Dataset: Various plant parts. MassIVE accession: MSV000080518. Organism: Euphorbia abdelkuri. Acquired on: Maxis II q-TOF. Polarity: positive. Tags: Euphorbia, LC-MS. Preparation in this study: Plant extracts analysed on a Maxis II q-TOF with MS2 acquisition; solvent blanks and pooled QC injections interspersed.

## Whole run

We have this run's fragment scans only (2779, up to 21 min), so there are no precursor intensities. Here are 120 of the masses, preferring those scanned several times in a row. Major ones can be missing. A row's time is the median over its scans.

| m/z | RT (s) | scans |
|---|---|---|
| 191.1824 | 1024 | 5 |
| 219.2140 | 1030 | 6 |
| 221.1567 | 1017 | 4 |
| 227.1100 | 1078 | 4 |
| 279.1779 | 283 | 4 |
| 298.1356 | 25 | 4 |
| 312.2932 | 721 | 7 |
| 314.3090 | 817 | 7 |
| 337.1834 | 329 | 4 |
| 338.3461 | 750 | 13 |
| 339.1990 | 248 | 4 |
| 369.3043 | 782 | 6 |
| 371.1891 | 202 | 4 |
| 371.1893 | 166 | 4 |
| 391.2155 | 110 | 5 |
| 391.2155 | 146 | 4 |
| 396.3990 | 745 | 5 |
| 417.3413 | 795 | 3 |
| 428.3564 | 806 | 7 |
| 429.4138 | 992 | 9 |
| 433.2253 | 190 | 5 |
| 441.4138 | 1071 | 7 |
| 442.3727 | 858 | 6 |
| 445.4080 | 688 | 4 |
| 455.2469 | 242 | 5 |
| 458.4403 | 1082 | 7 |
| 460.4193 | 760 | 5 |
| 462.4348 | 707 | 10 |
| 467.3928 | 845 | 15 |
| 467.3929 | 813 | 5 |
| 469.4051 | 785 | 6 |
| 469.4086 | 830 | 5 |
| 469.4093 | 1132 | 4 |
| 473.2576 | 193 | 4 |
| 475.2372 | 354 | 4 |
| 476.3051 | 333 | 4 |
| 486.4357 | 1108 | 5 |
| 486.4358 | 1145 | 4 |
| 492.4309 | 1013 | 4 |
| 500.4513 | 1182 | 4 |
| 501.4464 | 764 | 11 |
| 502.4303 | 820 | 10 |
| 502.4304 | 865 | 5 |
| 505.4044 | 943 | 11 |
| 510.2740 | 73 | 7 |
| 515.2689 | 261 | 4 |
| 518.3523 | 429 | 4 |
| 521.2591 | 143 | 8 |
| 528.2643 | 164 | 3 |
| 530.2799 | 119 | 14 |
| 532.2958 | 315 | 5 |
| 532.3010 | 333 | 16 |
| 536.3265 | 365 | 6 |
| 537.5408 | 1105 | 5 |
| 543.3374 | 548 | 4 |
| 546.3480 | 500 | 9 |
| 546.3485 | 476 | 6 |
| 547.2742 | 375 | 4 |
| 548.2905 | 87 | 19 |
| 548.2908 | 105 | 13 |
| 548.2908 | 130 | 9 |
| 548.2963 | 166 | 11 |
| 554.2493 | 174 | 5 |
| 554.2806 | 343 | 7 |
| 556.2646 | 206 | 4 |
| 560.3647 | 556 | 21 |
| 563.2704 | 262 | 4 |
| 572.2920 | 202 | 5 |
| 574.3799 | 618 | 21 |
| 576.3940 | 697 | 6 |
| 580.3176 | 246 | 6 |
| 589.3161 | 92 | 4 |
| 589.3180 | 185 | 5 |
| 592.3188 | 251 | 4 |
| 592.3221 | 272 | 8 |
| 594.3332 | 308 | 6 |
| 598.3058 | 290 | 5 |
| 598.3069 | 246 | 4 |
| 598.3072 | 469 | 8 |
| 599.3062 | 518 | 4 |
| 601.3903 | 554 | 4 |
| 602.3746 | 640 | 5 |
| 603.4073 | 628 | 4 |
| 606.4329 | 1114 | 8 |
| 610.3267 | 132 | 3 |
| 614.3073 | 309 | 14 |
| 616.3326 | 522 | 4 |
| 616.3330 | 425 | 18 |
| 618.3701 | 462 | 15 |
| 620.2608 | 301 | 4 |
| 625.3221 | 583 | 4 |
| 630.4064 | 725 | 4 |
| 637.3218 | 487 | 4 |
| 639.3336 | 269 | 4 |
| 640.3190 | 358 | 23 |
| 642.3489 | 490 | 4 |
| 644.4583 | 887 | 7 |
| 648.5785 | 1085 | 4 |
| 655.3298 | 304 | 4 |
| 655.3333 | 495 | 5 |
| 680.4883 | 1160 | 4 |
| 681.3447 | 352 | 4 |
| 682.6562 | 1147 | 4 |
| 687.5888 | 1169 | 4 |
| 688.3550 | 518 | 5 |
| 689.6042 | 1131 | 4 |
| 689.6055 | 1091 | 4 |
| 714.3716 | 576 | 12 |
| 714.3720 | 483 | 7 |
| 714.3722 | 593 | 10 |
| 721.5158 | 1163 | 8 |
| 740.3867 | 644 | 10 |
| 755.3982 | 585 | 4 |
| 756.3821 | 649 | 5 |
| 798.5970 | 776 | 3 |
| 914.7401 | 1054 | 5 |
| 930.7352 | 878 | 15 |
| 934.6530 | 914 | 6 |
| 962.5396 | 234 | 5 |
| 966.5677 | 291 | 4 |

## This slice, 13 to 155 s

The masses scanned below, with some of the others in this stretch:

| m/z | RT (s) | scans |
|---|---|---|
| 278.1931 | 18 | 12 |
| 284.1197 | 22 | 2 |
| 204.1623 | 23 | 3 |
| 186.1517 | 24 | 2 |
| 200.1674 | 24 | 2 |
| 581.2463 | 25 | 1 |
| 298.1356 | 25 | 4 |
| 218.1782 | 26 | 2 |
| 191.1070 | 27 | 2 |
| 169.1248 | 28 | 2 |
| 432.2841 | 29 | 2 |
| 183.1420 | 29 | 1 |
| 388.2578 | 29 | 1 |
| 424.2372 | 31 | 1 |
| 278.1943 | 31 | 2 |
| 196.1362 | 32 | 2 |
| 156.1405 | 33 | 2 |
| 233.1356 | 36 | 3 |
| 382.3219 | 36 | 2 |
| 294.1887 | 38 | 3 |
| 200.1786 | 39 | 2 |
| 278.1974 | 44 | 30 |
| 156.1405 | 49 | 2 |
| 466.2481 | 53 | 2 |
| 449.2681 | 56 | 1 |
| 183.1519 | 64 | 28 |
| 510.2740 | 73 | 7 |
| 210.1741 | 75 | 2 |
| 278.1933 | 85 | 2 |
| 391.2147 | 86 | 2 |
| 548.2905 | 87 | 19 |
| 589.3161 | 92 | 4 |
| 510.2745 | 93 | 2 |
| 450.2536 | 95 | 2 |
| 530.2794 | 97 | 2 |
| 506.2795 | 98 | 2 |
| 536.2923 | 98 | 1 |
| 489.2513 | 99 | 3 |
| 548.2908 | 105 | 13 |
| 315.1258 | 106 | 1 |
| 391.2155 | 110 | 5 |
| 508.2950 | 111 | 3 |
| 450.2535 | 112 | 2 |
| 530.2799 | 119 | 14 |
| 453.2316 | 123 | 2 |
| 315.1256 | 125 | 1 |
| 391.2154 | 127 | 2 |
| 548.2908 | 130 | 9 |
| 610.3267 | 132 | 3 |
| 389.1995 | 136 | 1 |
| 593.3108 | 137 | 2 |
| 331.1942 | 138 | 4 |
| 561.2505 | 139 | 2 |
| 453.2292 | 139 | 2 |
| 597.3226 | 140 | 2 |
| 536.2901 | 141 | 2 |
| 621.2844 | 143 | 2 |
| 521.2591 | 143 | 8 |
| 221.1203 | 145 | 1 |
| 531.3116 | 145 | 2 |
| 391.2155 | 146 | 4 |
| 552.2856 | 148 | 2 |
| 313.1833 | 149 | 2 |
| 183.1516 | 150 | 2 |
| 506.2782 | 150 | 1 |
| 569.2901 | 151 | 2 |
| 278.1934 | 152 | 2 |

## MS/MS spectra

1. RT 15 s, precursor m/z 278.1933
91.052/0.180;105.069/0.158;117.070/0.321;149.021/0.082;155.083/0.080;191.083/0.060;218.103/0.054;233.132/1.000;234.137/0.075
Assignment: Ion formula probably C20H24N+. This scan alone may not settle the call.
Peak assignments: m/z 233.132 C18H17+ (loss of C2H7N) | m/z 117.070 C9H9+ | m/z 105.069 C8H9+ | m/z 91.052 C7H7+

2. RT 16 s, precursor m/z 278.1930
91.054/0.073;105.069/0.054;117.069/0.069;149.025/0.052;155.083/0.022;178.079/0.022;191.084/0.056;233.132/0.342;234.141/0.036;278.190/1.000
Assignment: Ion formula probably C20H24N+. This scan alone may not settle the call.
Peak assignments: m/z 278.190 precursor | m/z 233.132 C18H17+ (loss of C2H7N) | m/z 191.084 C15H11+ (loss of C5H13N) | m/z 117.069 C9H9+ | m/z 105.069 C8H9+ | m/z 91.054 C7H7+

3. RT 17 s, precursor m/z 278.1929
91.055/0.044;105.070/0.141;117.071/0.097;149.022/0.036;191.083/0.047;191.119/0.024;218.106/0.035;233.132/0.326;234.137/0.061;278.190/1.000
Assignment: Ion formula probably C20H24N+. This scan alone may not settle the call.
Peak assignments: m/z 278.190 precursor | m/z 233.132 C18H17+ (loss of C2H7N) | m/z 191.083 C15H11+ (loss of C5H13N) | m/z 117.071 C9H9+ | m/z 105.070 C8H9+ | m/z 91.055 C7H7+

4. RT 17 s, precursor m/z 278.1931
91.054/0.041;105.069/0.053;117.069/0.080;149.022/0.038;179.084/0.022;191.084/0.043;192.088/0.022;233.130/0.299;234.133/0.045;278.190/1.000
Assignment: Ion formula probably C20H24N+. This scan alone may not settle the call.
Peak assignments: m/z 278.190 precursor | m/z 233.130 C18H17+ (loss of C2H7N) | m/z 191.084 C15H11+ (loss of C5H13N) | m/z 179.084 C14H11+ (loss of C6H13N) | m/z 117.069 C9H9+ | m/z 105.069 C8H9+ | m/z 91.054 C7H7+

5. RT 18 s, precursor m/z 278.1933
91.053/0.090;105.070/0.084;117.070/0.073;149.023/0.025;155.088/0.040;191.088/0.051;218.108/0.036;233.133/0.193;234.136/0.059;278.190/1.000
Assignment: Ion formula probably C20H24N+. This scan alone may not settle the call.
Peak assignments: m/z 278.190 precursor | m/z 233.133 C18H17+ (loss of C2H7N) | m/z 117.070 C9H9+ | m/z 105.070 C8H9+ | m/z 91.053 C7H7+

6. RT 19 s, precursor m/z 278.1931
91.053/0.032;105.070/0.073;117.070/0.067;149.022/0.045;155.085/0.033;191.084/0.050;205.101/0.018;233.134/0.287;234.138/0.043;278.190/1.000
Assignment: Ion formula probably C20H24N+. This scan alone may not settle the call.
Peak assignments: m/z 278.190 precursor | m/z 233.134 C18H17+ (loss of C2H7N) | m/z 205.101 C16H13+ (loss of C4H11N) | m/z 191.084 C15H11+ (loss of C5H13N) | m/z 155.085 C12H11+ | m/z 117.070 C9H9+ | m/z 105.070 C8H9+ | m/z 91.053 C7H7+

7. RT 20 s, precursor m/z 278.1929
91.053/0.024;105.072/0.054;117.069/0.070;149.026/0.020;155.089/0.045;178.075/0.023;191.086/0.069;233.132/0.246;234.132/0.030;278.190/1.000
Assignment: Ion formula probably C20H24N+. This scan alone may not settle the call.
Peak assignments: m/z 278.190 precursor | m/z 233.132 C18H17+ (loss of C2H7N) | m/z 191.086 C15H11+ (loss of C5H13N) | m/z 117.069 C9H9+ | m/z 91.053 C7H7+

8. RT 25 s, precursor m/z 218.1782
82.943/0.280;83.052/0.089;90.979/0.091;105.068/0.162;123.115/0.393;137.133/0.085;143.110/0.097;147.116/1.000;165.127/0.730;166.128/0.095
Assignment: No confident formula. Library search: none.

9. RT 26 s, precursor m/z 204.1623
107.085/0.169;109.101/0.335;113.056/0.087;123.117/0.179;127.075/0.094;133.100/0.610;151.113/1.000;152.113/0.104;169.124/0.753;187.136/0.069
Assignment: Precursor loses H2O + NH3 to 169.124. No confident formula. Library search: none.

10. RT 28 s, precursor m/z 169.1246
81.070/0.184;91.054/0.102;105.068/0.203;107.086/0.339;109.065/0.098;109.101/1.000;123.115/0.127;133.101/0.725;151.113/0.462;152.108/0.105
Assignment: Precursor loses H2O to 151.113. By mass alone: 107.086 C8H11+, 81.070 C6H9+. No confident formula. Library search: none.

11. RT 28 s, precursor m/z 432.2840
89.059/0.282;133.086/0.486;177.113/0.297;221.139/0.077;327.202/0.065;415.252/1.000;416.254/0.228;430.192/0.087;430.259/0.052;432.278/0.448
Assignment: [M+NH4]+ of C18H38O10, probably Nonaethylene glycol, OCCOCCOCCOCCOCCOCCOCCOCCOCCO. Likely class: Organooxygen compounds.
Chance of each structure for C18H38O10 [M+NH4]+: Nonaethylene glycol, OCCOCCOCCOCCOCCOCCOCCOCCOCCO (0.86) | something else (0.14)
Peak assignments: m/z 432.278 precursor | m/z 415.252 C18H39O10+ (loss of NH3) | m/z 327.202 C14H31O8+ (*OCCOCCOCCOCCOCCOCCOCCO) | m/z 221.139 C10H21O5+ (*CCOCCOCCOCCOCCO) | m/z 177.113 C8H17O4+ (*CCOCCOCCOCCO) | m/z 133.086 C6H13O3+ (*CCOCCOCCO) | m/z 89.059 C4H9O2+ (*CCOCCO)

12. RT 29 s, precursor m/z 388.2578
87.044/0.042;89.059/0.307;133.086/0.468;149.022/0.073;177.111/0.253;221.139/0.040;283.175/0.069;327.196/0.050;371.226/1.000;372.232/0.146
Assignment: [M+NH4]+ of C16H34O9, probably Octaethylene glycol, OCCOCCOCCOCCOCCOCCOCCOCCO. Likely class: Organooxygen compounds.
Chance of each structure for C16H34O9 [M+NH4]+: Octaethylene glycol, OCCOCCOCCOCCOCCOCCOCCOCCO (0.89) | something else (0.11)
Peak assignments: m/z 371.226 C16H35O9+ (loss of NH3) | m/z 283.175 C12H27O7+ (*OCCOCCOCCOCCOCCOCCO) | m/z 177.111 C8H17O4+ (*CCOCCOCCOCCO) | m/z 149.022 C8H5O3+ | m/z 133.086 C6H13O3+ (*CCOCCOCCO) | m/z 89.059 C4H9O2+ (*CCOCCO) | m/z 87.044 C4H7O2+

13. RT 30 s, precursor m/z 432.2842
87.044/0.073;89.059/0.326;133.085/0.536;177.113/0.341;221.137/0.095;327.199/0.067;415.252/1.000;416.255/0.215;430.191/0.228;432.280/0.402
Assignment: [M+NH4]+ of C18H38O10, probably Nonaethylene glycol, OCCOCCOCCOCCOCCOCCOCCOCCOCCO. Likely class: Organooxygen compounds.
Chance of each structure for C18H38O10 [M+NH4]+: Nonaethylene glycol, OCCOCCOCCOCCOCCOCCOCCOCCOCCO (0.85) | something else (0.15)
Peak assignments: m/z 432.280 precursor | m/z 415.252 C18H39O10+ (loss of NH3) | m/z 327.199 C14H31O8+ (*OCCOCCOCCOCCOCCOCCOCCO) | m/z 221.137 C10H21O5+ (*CCOCCOCCOCCOCCO) | m/z 177.113 C8H17O4+ (*CCOCCOCCOCCO) | m/z 133.085 C6H13O3+ (*CCOCCOCCO) | m/z 89.059 C4H9O2+ (*CCOCCO) | m/z 87.044 C4H7O2+

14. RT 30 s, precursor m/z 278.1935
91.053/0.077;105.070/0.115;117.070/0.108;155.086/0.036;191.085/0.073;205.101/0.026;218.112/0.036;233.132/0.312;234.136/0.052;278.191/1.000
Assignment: Ion formula probably C20H24N+. This scan alone may not settle the call.
Peak assignments: m/z 278.191 precursor | m/z 233.132 C18H17+ (loss of C2H7N) | m/z 205.101 C16H13+ (loss of C4H11N) | m/z 191.085 C15H11+ (loss of C5H13N) | m/z 155.086 C12H11+ | m/z 117.070 C9H9+ | m/z 105.070 C8H9+ | m/z 91.053 C7H7+

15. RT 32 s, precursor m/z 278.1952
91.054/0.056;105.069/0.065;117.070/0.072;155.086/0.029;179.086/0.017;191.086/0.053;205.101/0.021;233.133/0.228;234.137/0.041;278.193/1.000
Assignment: Candidate ion formulas, none certain: C17H28NS+ 0.17. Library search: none.

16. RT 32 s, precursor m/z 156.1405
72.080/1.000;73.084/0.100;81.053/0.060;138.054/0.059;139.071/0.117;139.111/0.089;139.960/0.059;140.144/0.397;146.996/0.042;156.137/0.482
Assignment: By mass alone: 140.144 C9H18N+. No confident formula. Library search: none.

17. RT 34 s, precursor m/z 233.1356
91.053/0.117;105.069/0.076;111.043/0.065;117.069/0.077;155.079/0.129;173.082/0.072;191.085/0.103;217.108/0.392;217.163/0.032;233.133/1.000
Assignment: Ion formula probably C18H17+.

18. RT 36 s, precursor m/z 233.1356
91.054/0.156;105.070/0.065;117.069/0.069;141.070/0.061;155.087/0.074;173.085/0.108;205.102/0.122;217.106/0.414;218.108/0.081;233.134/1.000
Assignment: Ion formula probably C18H17+.

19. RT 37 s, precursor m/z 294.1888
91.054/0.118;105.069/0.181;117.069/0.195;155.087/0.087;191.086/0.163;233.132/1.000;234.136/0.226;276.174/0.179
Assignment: Tentatively Amitriptylinoxide, C[N+](C)([O-])CCC=C1c2ccccc2CCc2ccccc21 or a related isomer (C20H23NO, [M+H]+).
Chance of each structure for C20H23NO [M+H]+: Amitriptylinoxide, C[N+](C)([O-])CCC=C1c2ccccc2CCc2ccccc21 (0.37) | CON(C)CCC=C1c2ccccc2CCc2ccccc21 (0.04) | something else (0.59)
Peak assignments: m/z 276.174 C20H22N+ (loss of H2O) | m/z 233.132 C18H17+ (loss of C2H7NO) | m/z 191.086 C15H11+ | m/z 155.087 C12H11+ | m/z 117.069 C9H9+ | m/z 105.069 C8H9+ | m/z 91.054 C7H7+

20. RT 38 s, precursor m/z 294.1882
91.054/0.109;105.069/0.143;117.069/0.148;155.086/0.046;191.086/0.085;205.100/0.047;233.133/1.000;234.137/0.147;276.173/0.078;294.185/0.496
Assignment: Ion formula probably C20H24NO+.
Peak assignments: m/z 294.185 precursor | m/z 276.173 C20H22N+ (loss of H2O) | m/z 233.133 C18H17+ (loss of C2H7NO) | m/z 205.100 C16H13+ (loss of C4H11NO) | m/z 191.086 C15H11+ | m/z 155.086 C12H11+ | m/z 117.069 C9H9+ | m/z 105.069 C8H9+ | m/z 91.054 C7H7+

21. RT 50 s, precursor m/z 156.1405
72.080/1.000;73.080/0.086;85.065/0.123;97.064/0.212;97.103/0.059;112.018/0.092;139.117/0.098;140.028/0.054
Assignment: By mass alone: 97.103 C7H13+. No confident formula. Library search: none.

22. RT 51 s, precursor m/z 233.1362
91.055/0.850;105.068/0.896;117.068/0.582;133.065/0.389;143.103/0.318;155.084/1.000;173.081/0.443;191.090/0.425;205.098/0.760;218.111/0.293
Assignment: Precursor loses C3H6 to 191.090. Candidate ion formulas, none certain: C15H21S+ 0.33. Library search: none.

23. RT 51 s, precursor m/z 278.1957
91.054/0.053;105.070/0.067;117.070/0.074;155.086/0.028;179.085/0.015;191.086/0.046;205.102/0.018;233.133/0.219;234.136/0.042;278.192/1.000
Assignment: Candidate ion formulas, none certain: C17H28NS+ 0.10. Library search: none.

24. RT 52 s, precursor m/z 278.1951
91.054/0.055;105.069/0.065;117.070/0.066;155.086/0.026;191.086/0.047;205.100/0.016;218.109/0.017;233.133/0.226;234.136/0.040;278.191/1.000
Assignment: Candidate ion formulas, none certain: C17H28NS+ 0.09. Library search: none.

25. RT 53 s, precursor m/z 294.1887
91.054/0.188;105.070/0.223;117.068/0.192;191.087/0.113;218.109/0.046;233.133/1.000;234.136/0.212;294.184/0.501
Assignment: Ion formula probably C20H24NO+.
Peak assignments: m/z 294.184 precursor | m/z 233.133 C18H17+ (loss of C2H7NO) | m/z 191.087 C15H11+ | m/z 117.068 C9H9+ | m/z 105.070 C8H9+ | m/z 91.054 C7H7+

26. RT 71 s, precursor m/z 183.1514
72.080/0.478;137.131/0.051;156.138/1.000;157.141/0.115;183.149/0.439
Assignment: Ion formula C10H19N2O+; adduct and structure open.
Peak assignments: m/z 183.149 precursor | m/z 156.138 C9H18NO+ (loss of HCN) | m/z 72.080 C4H10N+

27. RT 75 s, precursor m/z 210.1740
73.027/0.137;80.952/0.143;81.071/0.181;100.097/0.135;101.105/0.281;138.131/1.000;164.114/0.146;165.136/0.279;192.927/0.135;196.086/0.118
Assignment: No confident formula. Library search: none.

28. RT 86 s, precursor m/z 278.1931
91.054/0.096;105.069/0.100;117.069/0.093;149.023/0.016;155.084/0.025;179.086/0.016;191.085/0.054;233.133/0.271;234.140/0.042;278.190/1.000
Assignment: Ion formula probably C20H24N+. This scan alone may not settle the call.
Peak assignments: m/z 278.190 precursor | m/z 233.133 C18H17+ (loss of C2H7N) | m/z 191.085 C15H11+ (loss of C5H13N) | m/z 179.086 C14H11+ (loss of C6H13N) | m/z 155.084 C12H11+ | m/z 117.069 C9H9+ | m/z 105.069 C8H9+ | m/z 91.054 C7H7+

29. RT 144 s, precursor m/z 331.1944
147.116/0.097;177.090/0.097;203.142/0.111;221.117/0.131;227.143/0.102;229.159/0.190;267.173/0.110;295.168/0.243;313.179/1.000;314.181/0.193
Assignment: C20H27O4+; most likely C20H26O4 as [M+H]+. No structure assigned.
Peak assignments: m/z 267.173 C19H23O+ (loss of CH2O2 + H2O) | m/z 229.159 C16H21O+ | m/z 227.143 C16H19O+ | m/z 221.117 C13H17O3+ | m/z 203.142 C14H19O+ | m/z 177.090 C11H13O2+ | m/z 147.116 C11H15+

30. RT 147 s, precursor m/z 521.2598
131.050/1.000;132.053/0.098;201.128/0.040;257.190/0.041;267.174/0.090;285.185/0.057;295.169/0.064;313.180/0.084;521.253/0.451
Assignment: Ion formula probably C31H37O7+. This scan alone may not settle the call.
Peak assignments: m/z 521.253 precursor | m/z 285.185 C19H25O2+ | m/z 267.174 C19H23O+ | m/z 257.190 C18H25O+ | m/z 201.128 C14H17O+ | m/z 131.050 C9H7O+

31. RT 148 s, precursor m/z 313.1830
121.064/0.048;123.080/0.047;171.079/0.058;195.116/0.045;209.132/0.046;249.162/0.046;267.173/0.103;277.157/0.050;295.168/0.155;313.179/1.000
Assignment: Ion formula probably C20H25O3+. This scan alone may not settle the call.
Peak assignments: m/z 277.157 C20H21O+ (loss of 2 H2O) | m/z 267.173 C19H23O+ (loss of CH2O2) | m/z 249.162 C19H21+ (loss of CH2O2 + H2O) | m/z 209.132 C16H17+ | m/z 195.116 C15H15+ | m/z 171.079 C12H11O+ | m/z 123.080 C8H11O+ | m/z 121.064 C8H9O+

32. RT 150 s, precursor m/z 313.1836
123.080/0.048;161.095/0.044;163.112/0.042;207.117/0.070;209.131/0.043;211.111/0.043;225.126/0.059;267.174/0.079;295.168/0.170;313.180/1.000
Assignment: Ion formula probably C20H25O3+.
Peak assignments: m/z 267.174 C19H23O+ (loss of CH2O2) | m/z 225.126 C16H17O+ (loss of C4H8O2) | m/z 211.111 C15H15O+ | m/z 209.131 C16H17+ | m/z 207.117 C16H15+ | m/z 163.112 C11H15O+ | m/z 161.095 C11H13O+ | m/z 123.080 C8H11O+

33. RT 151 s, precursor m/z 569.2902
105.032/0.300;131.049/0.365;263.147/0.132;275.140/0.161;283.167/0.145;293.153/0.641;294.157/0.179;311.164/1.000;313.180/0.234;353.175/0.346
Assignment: Ion formula probably C31H41N2O8+. Another ion of the same compound would help confirm this.
Peak assignments: m/z 353.175 C22H25O4+ | m/z 311.164 C20H23O3+ | m/z 293.153 C20H21O2+ | m/z 263.147 C12H23O6+ | m/z 131.049 C9H7O+ | m/z 105.032 C7H5O+

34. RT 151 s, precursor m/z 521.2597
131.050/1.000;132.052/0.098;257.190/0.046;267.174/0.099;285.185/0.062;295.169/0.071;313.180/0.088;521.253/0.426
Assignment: Ion formula probably C31H37O7+. This scan alone may not settle the call.
Peak assignments: m/z 521.253 precursor | m/z 285.185 C19H25O2+ | m/z 267.174 C19H23O+ | m/z 257.190 C18H25O+ | m/z 131.050 C9H7O+

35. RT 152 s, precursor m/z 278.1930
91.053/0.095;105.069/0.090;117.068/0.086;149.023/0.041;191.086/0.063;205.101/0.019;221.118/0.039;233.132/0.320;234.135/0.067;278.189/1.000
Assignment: Ion formula probably C20H24N+. This scan alone may not settle the call.
Peak assignments: m/z 278.189 precursor | m/z 233.132 C18H17+ (loss of C2H7N) | m/z 205.101 C16H13+ (loss of C4H11N) | m/z 191.086 C15H11+ (loss of C5H13N) | m/z 117.068 C9H9+ | m/z 105.069 C8H9+ | m/z 91.053 C7H7+

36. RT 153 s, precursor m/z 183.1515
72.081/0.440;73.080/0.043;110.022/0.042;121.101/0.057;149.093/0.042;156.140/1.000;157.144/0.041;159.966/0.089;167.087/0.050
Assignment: Precursor loses HCN to 156.140. By mass alone: 156.140 C9H18NO+, 72.081 C4H10N+. No confident formula. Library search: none.

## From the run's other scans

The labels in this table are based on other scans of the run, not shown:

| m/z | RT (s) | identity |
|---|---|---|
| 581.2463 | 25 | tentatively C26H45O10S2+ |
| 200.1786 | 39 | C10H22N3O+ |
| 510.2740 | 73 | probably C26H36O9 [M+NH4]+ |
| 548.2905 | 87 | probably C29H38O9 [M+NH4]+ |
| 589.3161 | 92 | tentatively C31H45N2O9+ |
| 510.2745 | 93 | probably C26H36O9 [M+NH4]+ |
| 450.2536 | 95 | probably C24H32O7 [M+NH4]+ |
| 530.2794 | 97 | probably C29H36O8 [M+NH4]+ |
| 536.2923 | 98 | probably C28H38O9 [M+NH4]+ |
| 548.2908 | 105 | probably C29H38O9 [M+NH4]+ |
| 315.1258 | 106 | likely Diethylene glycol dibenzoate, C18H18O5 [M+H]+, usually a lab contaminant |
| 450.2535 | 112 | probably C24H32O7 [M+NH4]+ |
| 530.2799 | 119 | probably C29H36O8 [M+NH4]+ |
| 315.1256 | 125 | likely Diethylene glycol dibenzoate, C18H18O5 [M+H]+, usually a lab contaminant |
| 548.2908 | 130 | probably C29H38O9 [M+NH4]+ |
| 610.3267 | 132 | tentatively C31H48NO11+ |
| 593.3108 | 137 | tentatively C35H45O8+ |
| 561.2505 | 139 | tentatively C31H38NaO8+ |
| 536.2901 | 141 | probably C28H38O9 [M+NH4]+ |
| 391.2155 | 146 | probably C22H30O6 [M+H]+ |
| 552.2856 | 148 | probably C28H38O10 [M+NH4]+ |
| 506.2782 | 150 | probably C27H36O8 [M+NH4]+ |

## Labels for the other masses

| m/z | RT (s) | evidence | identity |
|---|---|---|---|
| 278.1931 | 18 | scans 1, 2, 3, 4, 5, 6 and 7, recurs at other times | tentatively C20H24N+ (perhaps background, or a peak's tail) |
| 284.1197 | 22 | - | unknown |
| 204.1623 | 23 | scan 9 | unknown |
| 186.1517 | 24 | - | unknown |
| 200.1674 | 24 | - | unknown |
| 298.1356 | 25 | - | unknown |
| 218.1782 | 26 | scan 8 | unknown |
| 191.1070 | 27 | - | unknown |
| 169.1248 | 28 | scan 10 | unknown |
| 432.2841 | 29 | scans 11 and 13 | likely Nonaethylene glycol, C18H38O10 [M+NH4]+, usually a lab contaminant |
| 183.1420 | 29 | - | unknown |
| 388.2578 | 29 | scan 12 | likely Octaethylene glycol, C16H34O9 [M+NH4]+, usually a lab contaminant |
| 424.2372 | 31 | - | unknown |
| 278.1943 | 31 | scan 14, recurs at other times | tentatively C20H24N+ (perhaps background, or a peak's tail) |
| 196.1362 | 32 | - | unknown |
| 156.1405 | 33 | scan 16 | unknown |
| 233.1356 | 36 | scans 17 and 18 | tentatively C18H17+ |
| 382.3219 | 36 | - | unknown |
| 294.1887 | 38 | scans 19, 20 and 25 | tentatively Amitriptylinoxide or an isomer, C20H23NO [M+H]+ |
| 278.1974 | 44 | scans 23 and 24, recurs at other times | unknown (perhaps background, or a peak's tail) |
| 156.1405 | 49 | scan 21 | unknown |
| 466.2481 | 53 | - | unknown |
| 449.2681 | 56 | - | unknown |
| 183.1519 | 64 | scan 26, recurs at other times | C10H19N2O+ (perhaps background, or a peak's tail) |
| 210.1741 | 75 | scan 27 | unknown |
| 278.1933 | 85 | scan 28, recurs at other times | tentatively C20H24N+ (perhaps background, or a peak's tail) |
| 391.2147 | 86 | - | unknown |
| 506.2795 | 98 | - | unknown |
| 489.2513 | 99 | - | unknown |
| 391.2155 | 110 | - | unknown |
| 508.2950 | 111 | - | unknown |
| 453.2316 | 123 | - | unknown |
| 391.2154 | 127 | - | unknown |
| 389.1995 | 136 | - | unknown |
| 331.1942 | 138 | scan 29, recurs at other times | probably C20H26O4 [M+H]+ (perhaps background, or a peak's tail) |
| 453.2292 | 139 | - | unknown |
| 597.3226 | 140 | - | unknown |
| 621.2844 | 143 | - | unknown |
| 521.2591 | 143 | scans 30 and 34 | tentatively C31H37O7+ |
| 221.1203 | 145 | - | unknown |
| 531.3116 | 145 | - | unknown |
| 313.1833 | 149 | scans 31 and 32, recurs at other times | tentatively C20H25O3+ (perhaps background, or a peak's tail) |
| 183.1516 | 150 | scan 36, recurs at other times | unknown (perhaps background, or a peak's tail) |
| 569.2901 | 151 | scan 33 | tentatively C31H41N2O8+ |
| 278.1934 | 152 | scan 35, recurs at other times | tentatively C20H24N+ (perhaps background, or a peak's tail) |